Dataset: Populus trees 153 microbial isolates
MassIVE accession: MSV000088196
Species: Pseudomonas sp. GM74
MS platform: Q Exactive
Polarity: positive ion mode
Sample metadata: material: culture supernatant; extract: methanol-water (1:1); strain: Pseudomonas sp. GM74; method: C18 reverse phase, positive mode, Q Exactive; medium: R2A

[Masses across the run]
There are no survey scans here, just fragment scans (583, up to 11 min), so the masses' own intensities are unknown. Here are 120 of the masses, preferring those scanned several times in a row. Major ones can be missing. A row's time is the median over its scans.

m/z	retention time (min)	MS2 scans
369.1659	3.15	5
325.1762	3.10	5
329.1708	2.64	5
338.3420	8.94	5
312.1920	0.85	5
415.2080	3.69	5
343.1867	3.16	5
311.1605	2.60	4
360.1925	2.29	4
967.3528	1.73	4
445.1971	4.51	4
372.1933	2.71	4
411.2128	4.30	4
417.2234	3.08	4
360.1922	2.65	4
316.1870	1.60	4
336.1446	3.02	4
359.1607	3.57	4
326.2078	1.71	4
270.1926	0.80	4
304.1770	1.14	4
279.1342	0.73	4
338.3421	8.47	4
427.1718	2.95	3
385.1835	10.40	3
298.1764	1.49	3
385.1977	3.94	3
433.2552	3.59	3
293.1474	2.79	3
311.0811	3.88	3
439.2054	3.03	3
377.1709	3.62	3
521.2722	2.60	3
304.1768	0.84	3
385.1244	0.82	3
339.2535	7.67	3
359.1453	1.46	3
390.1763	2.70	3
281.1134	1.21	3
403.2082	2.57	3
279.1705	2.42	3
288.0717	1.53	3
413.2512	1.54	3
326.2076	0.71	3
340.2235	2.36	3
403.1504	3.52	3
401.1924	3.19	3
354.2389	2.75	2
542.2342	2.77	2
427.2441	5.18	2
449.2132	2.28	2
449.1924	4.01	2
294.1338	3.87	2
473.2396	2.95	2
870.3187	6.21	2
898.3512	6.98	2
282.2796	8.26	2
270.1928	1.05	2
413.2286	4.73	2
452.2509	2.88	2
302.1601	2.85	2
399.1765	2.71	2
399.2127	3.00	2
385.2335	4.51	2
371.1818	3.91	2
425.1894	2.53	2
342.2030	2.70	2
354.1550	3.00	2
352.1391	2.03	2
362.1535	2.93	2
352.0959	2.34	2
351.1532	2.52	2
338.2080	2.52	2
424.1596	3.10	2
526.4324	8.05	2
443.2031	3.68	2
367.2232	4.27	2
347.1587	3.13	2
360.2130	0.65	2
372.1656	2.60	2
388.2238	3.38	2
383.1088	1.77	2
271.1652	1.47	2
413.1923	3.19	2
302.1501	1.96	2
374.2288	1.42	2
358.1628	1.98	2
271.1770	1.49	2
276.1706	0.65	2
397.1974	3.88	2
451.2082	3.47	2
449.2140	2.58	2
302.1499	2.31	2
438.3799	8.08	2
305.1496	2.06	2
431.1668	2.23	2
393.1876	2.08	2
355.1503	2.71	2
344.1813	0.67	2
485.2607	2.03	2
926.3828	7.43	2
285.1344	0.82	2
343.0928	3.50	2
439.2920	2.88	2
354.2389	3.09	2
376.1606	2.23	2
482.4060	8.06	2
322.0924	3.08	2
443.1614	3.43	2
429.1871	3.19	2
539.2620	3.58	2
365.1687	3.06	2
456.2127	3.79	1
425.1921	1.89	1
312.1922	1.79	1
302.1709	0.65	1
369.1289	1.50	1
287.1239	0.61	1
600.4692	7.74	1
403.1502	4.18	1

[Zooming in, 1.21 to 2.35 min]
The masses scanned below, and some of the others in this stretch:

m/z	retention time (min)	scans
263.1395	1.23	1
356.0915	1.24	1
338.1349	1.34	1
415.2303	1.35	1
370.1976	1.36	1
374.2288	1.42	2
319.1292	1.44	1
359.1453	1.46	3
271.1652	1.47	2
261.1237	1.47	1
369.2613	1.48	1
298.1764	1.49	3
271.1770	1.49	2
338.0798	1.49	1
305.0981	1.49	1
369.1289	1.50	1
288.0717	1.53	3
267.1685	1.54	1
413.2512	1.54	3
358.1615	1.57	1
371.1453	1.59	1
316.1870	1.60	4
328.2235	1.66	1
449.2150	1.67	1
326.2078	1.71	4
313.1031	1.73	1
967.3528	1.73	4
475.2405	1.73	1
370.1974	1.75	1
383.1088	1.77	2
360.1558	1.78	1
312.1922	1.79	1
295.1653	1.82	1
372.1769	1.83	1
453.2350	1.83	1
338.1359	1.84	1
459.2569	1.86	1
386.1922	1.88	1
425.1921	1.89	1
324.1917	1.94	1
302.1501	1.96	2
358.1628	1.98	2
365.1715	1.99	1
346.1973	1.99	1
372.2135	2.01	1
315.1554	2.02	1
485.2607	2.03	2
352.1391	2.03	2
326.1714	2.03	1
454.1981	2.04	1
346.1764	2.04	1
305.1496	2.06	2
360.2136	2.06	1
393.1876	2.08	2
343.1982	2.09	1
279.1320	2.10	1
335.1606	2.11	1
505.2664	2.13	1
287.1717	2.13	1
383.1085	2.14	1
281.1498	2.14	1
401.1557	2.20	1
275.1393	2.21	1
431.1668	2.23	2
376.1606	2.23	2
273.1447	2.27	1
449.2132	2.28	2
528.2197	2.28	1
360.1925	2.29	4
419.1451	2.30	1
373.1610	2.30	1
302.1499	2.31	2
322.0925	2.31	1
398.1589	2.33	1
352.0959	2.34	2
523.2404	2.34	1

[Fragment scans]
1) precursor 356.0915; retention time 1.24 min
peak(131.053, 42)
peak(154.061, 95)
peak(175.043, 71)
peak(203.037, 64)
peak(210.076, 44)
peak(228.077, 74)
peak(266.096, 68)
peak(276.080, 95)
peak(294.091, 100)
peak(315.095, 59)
Ranked ion formulas (unconfirmed): C14H18N3O6S+, score 0.84. Top candidate: [M+H]+ of C14H17N3O6S. Assuming C14H18N3O6S+: fragment formulas: 294.091 C13H16N3O3S+, 276.080 C13H14N3O2S+, 228.077 C12H10N3O2+, 154.061 C6H8N3O2+. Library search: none.

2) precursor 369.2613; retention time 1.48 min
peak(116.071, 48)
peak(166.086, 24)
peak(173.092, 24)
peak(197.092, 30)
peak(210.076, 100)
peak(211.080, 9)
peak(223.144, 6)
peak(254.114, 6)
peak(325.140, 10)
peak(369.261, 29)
Fragments with one fitting formula: 116.071 C5H10NO2+. Formula: undetermined. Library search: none.

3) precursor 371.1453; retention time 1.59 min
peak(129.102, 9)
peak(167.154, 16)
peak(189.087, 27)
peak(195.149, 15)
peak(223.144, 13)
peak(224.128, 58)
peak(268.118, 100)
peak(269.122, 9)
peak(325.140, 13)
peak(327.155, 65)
Peaks explained: 327.155 C15H23N2O6+, 268.118 C13H18NO5+. Tentative composition C16H23N2O8+.

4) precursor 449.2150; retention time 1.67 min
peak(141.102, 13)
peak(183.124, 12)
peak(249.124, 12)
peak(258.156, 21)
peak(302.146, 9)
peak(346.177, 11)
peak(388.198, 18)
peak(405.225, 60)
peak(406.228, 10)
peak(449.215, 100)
Fragments: 405.225 C19H29N6O4+, 388.198 C19H26N5O4+, 258.156 C10H20N5O3+, 249.124 C13H17N2O3+, 183.124 C8H15N4O+, 141.102 C7H13N2O+. Ion C20H29N6O6+, likely [M+H]+ of C20H28N6O6; structure open.

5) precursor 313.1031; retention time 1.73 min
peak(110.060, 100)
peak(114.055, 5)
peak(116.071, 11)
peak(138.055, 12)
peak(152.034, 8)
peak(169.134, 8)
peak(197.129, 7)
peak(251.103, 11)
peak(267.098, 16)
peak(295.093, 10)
Fragment formulas: 295.093 C13H15N2O6+, 267.098 C12H15N2O5+, 251.103 C12H15N2O4+, 138.055 C7H8NO2+, 116.071 C5H10NO2+, 110.060 C6H8NO+. Ion C13H17N2O7+, likely [M+H]+ of C13H16N2O7; structure open.

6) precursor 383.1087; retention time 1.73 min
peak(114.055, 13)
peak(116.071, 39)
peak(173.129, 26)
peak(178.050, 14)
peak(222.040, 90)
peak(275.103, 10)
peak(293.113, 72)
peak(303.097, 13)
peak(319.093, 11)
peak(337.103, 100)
Assigned ions: 337.103 C15H17N2O7+, 303.097 C15H15N2O5+, 293.113 C14H17N2O5+, 222.040 C10H8NO5+, 178.050 C9H8NO3+, 116.071 C5H10NO2+. Ion C16H19N2O9+, likely [M+H]+ of C16H18N2O9; structure open. Likely class: Carboxylic acids and derivatives.

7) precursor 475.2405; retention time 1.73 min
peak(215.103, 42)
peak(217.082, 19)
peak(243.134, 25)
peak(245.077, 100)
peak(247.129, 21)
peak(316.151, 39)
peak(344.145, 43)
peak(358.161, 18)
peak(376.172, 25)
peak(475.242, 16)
Fragments: 344.145 C14H22N3O7+, 245.077 C9H13N2O6+. Ion C20H35N4O9+, likely [M+H]+ of C20H34N4O9; structure open. Likely class: Polypeptides.

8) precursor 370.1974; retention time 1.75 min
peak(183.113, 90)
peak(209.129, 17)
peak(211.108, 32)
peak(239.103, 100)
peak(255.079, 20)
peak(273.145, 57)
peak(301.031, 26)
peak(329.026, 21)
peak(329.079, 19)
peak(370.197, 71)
Assigned product ions: 239.103 C11H15N2O4+, 183.113 C9H15N2O2+. Ion C17H28N3O6+, likely [M+H]+ of C17H27N3O6; structure open.

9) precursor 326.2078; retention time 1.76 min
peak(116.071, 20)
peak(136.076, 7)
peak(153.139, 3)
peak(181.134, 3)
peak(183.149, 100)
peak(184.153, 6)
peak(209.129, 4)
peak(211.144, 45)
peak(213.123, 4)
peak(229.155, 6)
Fragment formulas: 211.144 C11H19N2O2+, 183.149 C10H19N2O+, 116.071 C5H10NO2+. Ion C16H28N3O4+, likely [M+H]+ of C16H27N3O4; structure open.
Chance of each structure for C16H27N3O4 [M+H]+: Pro-Ile-Pro, CCC(C)C(NC(=O)C1CCCN1)C(=O)N1CCCC1C(=O)O (0.47); Pro-Leu-Pro, CC(C)CC(NC(=O)C1CCCN1)C(=O)N1CCCC1C(=O)O (0.14); none of these (0.39)

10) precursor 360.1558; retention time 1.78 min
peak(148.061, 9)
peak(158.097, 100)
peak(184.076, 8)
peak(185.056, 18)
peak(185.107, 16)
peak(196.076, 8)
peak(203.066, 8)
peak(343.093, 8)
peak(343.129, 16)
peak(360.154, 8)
Assigned ions: 343.129 C18H19N2O5+, 196.076 C13H10NO+, 185.107 C12H13N2+, 185.056 C7H9N2O4+, 158.097 C11H12N+, 148.061 C5H10NO4+. Ion C18H22N3O5+, likely [M+H]+ of C18H21N3O5; structure open.
Chance of each structure for C18H21N3O5 [M+H]+: CC1NC(C(=O)NC(CCC(=O)O)C(=O)O)Cc2c1[nH]c1ccccc21 (in silico) (0.14); none of these (0.86)

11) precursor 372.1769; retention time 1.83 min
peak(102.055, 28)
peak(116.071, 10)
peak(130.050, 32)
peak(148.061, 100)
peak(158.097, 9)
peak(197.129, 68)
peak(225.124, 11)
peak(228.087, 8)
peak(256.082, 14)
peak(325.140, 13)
Assigned ions: 197.129 C10H17N2O2+, 148.061 C5H10NO4+. Ion C16H26N3O7+, likely [M+H]+ of C16H25N3O7; structure open.
Chance of each structure for C16H25N3O7 [M+H]+: CC(C)CC(NC(=O)C1CCC(=O)N1)C(=O)NC(CCC(=O)O)C(=O)O (in silico) (0.11); CCC(C)C(NC(=O)C1CCC(=O)N1)C(=O)NC(CCC(=O)O)C(=O)O (in silico) (0.03); none of these (0.86)

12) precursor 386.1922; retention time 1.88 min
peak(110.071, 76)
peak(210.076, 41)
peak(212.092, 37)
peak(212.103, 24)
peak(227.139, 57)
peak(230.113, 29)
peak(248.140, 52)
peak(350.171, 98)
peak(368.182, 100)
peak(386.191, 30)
Fragment formulas: 368.182 C17H26N3O6+, 350.171 C17H24N3O5+, 248.140 C13H18N3O2+, 227.139 C11H19N2O3+, 210.076 C10H12NO4+, 110.071 C5H8N3+. Ion C17H28N3O7+, likely [M+H]+ of C17H27N3O7; structure open.

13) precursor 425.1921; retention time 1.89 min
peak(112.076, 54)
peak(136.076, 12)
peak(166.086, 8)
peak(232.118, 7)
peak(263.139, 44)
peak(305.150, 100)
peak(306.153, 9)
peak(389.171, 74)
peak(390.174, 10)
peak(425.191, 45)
Assigned ions: 389.171 C20H25N2O6+, 305.150 C16H21N2O4+, 112.076 C6H10NO+. Ion C20H29N2O8+, likely [M+H]+ of C20H28N2O8; structure open. Likely class: Carboxylic acids and derivatives.

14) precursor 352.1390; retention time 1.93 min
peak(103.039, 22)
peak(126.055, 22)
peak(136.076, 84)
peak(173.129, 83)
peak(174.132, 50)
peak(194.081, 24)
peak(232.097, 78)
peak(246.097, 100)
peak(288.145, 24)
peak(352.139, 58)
Assigned product ions: 246.097 C10H16NO6+, 232.097 C13H14NO3+, 194.081 C10H12NO3+, 136.076 C8H10NO+, 126.055 C6H8NO2+, 103.039 C4H7O3+. Ion formula C17H22NO7+; adduct and structure open. Likely class: Carboxylic acids and derivatives.

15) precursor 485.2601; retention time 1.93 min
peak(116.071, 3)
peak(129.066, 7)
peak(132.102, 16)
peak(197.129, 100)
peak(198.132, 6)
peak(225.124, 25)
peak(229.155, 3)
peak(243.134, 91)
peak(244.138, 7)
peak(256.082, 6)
Assigned product ions: 243.134 C11H19N2O4+, 225.124 C11H17N2O3+, 197.129 C10H17N2O2+, 132.102 C6H14NO2+. Ion formula C22H37N4O8+; adduct and structure open.

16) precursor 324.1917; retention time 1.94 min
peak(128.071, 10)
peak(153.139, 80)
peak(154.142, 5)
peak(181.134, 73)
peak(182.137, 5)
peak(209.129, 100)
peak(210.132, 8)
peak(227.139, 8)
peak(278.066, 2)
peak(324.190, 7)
Peaks explained: 209.129 C11H17N2O2+, 153.139 C9H17N2+. Ion C16H26N3O4+, likely [M+H]+ of C16H25N3O4; structure open.

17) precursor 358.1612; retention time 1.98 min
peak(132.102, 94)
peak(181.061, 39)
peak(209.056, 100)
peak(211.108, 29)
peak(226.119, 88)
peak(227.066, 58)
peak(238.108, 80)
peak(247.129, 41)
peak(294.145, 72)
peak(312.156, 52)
Peaks explained: 294.145 C14H20N3O4+, 238.108 C12H16NO4+, 227.066 C9H11N2O5+, 226.119 C10H16N3O3+, 209.056 C9H9N2O4+, 132.102 C6H14NO2+. Ion C15H24N3O7+, likely [M+H]+ of C15H23N3O7; structure open.

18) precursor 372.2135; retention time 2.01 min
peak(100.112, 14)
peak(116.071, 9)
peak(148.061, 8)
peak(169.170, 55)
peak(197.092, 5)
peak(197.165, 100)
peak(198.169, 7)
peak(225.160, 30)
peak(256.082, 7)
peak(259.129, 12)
Fragments: 197.165 C11H21N2O+, 169.170 C10H21N2+. Ion C17H30N3O6+, likely [M+H]+ of C17H29N3O6; structure open.

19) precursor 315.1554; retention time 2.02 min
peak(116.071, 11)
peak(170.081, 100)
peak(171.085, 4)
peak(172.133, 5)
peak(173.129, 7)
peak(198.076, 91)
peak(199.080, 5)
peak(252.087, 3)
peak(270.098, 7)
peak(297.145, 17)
Ion C14H23N2O6+, likely [M+H]+ of C14H22N2O6; structure open.
Chance of each structure for C14H22N2O6 [M+H]+: CC(C)C(NC(=O)C1CCCN1C(=O)CCC(=O)O)C(=O)O (in silico) (0.21); none of these (0.79)

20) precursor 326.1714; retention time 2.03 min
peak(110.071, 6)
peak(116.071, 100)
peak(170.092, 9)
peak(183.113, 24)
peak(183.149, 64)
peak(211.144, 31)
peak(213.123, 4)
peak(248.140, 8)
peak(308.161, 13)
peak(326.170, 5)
Assigned ions: 211.144 C11H19N2O2+, 183.149 C10H19N2O+, 116.071 C5H10NO2+. Ion C15H24N3O5+, likely [M+H]+ of C15H23N3O5; structure open.

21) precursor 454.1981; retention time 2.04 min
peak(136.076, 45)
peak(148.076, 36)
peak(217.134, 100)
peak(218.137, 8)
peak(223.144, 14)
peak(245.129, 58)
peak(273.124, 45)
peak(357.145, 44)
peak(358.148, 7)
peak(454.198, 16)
Peaks explained: 245.129 C14H17N2O2+, 217.134 C13H17N2O+. Ion C24H28N3O6+, likely [M+H]+ of C24H27N3O6; structure open.

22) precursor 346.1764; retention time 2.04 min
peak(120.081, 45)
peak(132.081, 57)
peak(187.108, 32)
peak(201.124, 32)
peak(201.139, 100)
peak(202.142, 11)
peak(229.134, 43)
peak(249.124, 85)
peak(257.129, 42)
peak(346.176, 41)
Fragments: 257.129 C15H17N2O2+, 249.124 C13H17N2O3+, 229.134 C14H17N2O+, 201.139 C13H17N2+, 132.081 C9H10N+, 120.081 C8H10N+. Formula only (level 4): C18H23N3O4, [M+H]+.

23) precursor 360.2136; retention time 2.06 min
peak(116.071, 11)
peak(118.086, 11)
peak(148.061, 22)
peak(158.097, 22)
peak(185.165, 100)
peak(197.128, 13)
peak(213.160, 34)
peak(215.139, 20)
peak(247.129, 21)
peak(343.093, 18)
Assigned product ions: 213.160 C11H21N2O2+, 185.165 C10H21N2O+. Ion C16H30N3O6+, likely [M+H]+ of C16H29N3O6; structure open.

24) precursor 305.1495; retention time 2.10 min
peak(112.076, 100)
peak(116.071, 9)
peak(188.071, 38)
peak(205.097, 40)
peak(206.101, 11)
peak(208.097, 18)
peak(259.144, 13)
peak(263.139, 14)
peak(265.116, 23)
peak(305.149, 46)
Fragments: 263.139 C14H19N2O3+, 259.144 C15H19N2O2+, 208.097 C11H14NO3+, 205.097 C11H13N2O2+, 188.071 C11H10NO2+, 112.076 C6H10NO+. Ion C16H21N2O4+, likely [M+H]+ of C16H20N2O4; structure open.
Chance of each structure for C16H20N2O4 [M+H]+: CC(=O)N1CCCC1C(=O)NC(Cc1ccccc1)C(=O)O (0.21); none of these (0.79)

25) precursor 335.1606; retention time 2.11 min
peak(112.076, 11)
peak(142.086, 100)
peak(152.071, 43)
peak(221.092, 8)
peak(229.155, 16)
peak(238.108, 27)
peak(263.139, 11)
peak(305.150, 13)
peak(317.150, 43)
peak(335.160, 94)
Fragments: 317.150 C17H21N2O4+, 152.071 C8H10NO2+, 142.086 C7H12NO2+. Ion C17H23N2O5+, likely [M+H]+ of C17H22N2O5; structure open. Likely class: Carboxylic acids and derivatives.

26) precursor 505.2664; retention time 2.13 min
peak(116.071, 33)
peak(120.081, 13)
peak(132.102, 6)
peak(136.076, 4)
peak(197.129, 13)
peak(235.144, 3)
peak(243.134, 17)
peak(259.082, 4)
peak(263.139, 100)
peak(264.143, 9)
Fragment formulas: 263.139 C14H19N2O3+, 243.134 C11H19N2O4+, 116.071 C5H10NO2+. Ion formula C25H37N4O7+; adduct and structure open.

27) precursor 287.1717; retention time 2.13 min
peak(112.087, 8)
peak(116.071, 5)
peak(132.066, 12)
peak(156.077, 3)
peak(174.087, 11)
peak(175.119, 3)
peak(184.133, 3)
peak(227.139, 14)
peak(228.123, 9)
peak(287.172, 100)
Fragments: 228.123 C11H18NO4+, 227.139 C11H19N2O3+, 174.087 C6H12N3O3+, 132.066 C5H10NO3+. Ion C12H23N4O4+, likely [M+H]+ of C12H22N4O4; structure open. Likely class: Carboxylic acids and derivatives.

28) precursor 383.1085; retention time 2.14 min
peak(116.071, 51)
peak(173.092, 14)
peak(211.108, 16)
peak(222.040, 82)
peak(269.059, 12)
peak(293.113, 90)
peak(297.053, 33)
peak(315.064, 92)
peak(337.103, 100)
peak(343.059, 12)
Assigned ions: 337.103 C15H17N2O7+, 293.113 C14H17N2O5+, 222.040 C10H8NO5+. Ion C16H19N2O9+, likely [M+H]+ of C16H18N2O9; structure open. Likely class: Carboxylic acids and derivatives.

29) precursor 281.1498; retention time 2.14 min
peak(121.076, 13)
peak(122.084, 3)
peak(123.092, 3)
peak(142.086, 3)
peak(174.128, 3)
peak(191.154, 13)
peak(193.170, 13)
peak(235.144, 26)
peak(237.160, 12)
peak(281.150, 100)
Assigned product ions: 235.144 C13H19N2O2+, 193.170 C12H21N2+, 191.154 C12H19N2+. Ion C14H21N2O4+, likely [M+H]+ of C14H20N2O4; structure open. Likely class: Carboxylic acids and derivatives.

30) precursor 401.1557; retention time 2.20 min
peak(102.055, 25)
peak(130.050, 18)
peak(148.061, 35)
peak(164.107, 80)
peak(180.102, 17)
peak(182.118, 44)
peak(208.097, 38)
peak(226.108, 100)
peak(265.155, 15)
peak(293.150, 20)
Fragments: 226.108 C11H16NO4+, 164.107 C10H14NO+. Ion C17H25N2O9+, likely [M+H]+ of C17H24N2O9; structure open.

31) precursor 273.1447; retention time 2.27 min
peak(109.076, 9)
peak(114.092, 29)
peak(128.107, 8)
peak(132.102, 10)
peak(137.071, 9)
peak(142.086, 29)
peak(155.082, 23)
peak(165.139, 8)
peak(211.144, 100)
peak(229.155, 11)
Fragment formulas: 211.144 C11H19N2O2+, 142.086 C7H12NO2+. Ion C12H21N2O5+, likely [M+H]+ of C12H20N2O5; structure open. Likely class: Carboxylic acids and derivatives.

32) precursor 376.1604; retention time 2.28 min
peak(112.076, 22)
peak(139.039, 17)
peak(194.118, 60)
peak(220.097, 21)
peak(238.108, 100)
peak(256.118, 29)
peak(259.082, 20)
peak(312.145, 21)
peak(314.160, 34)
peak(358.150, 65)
Ion formula C16H26NO9+; adduct and structure open. Likely class: Carboxylic acids and derivatives.

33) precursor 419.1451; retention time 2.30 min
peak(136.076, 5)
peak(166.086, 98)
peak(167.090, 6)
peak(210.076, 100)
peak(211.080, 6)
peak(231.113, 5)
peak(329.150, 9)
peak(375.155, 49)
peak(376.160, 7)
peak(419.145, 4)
Peaks explained: 375.155 C19H23N2O6+, 210.076 C10H12NO4+, 166.086 C9H12NO2+. Tentative composition C20H23N2O8+.

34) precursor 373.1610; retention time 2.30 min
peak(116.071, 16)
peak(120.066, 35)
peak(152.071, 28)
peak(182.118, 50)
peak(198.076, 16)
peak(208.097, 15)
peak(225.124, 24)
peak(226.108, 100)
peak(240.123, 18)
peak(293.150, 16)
Fragments: 226.108 C11H16NO4+, 182.118 C10H16NO2+. Ion C16H25N2O8+, likely [M+H]+ of C16H24N2O8; structure open.

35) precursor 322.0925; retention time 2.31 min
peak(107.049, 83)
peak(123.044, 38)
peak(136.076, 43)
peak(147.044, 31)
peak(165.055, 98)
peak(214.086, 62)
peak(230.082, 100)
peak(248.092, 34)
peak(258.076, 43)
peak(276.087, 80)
Fragments: 276.087 C14H14NO5+, 258.076 C14H12NO4+, 230.082 C13H12NO3+, 214.086 C13H12NO2+, 165.055 C9H9O3+, 107.049 C7H7O+. Ion formula C15H16NO7+; adduct and structure open. Likely class: Carboxylic acids and derivatives.

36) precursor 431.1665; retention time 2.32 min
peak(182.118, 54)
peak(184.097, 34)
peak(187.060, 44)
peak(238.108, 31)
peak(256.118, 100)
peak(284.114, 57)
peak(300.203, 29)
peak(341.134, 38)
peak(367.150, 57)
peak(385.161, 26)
Assigned ions: 284.114 C13H18NO6+, 256.118 C12H18NO5+. Tentative composition C18H27N2O10+.

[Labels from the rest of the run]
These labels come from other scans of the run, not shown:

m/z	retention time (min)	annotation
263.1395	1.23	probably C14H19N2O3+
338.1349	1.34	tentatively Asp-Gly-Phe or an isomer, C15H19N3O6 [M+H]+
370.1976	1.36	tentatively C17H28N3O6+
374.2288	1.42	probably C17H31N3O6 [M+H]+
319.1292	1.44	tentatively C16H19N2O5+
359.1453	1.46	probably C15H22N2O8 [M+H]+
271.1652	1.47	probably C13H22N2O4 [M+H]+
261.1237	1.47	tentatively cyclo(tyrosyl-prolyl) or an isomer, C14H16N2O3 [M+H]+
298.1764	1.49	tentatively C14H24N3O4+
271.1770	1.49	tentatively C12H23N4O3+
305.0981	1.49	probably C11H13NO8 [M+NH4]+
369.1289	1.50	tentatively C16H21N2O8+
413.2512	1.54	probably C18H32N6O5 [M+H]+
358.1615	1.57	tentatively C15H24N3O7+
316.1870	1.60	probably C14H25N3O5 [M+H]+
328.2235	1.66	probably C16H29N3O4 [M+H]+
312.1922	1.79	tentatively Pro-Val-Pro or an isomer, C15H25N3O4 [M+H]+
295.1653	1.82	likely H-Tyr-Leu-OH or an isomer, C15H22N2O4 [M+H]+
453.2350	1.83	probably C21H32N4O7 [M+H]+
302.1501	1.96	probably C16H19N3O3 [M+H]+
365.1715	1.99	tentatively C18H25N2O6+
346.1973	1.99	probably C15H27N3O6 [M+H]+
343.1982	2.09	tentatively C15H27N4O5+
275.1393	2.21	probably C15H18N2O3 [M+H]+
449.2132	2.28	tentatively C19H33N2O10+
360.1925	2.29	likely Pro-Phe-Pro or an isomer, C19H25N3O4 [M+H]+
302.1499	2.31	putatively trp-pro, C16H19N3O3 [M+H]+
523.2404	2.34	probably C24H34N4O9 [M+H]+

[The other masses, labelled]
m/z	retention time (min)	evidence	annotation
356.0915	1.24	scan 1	unknown
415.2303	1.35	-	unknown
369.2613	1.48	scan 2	unknown
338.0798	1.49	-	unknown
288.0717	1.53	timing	probably [M+H]+ of the molecule that gives 305.0981 (C11H13NO8)
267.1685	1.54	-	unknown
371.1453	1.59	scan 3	tentatively C16H23N2O8+
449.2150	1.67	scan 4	probably C20H28N6O6 [M+H]+
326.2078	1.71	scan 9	probably C16H27N3O4 [M+H]+
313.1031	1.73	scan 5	probably C13H16N2O7 [M+H]+
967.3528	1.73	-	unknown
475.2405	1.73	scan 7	probably C20H34N4O9 [M+H]+
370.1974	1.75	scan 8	probably C17H27N3O6 [M+H]+
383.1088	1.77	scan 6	probably C16H18N2O9 [M+H]+
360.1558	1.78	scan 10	probably C18H21N3O5 [M+H]+
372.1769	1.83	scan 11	probably C16H25N3O7 [M+H]+
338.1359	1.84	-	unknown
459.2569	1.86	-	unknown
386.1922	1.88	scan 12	probably C17H27N3O7 [M+H]+
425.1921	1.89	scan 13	probably C20H28N2O8 [M+H]+
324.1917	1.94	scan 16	probably C16H25N3O4 [M+H]+
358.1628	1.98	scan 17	probably C15H23N3O7 [M+H]+
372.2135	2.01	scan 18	probably C17H29N3O6 [M+H]+
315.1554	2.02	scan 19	probably C14H22N2O6 [M+H]+
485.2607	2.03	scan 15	C22H37N4O8+
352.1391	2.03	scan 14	C17H22NO7+
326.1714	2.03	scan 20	probably C15H23N3O5 [M+H]+
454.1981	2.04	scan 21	probably C24H27N3O6 [M+H]+
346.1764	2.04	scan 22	probably C18H23N3O4 [M+H]+
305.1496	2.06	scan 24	probably C16H20N2O4 [M+H]+
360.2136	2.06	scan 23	probably C16H29N3O6 [M+H]+
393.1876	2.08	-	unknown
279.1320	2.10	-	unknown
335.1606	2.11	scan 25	probably C17H22N2O5 [M+H]+
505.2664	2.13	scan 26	C25H37N4O7+
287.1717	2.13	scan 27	probably C12H22N4O4 [M+H]+
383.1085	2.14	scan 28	probably C16H18N2O9 [M+H]+
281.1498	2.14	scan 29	probably C14H20N2O4 [M+H]+
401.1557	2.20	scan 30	probably C17H24N2O9 [M+H]+
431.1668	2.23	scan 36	tentatively C18H27N2O10+
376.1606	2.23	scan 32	C16H26NO9+
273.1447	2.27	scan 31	probably C12H20N2O5 [M+H]+
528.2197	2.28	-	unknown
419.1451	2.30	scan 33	tentatively C20H23N2O8+
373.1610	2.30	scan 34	probably C16H24N2O8 [M+H]+
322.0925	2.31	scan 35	C15H16NO7+
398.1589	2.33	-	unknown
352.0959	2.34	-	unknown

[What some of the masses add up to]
- At 1.49 min, 2 masses probably come from one molecule, C11H13NO8: 305.0981 [M+NH4]+ and 288.0717 [M+H]+.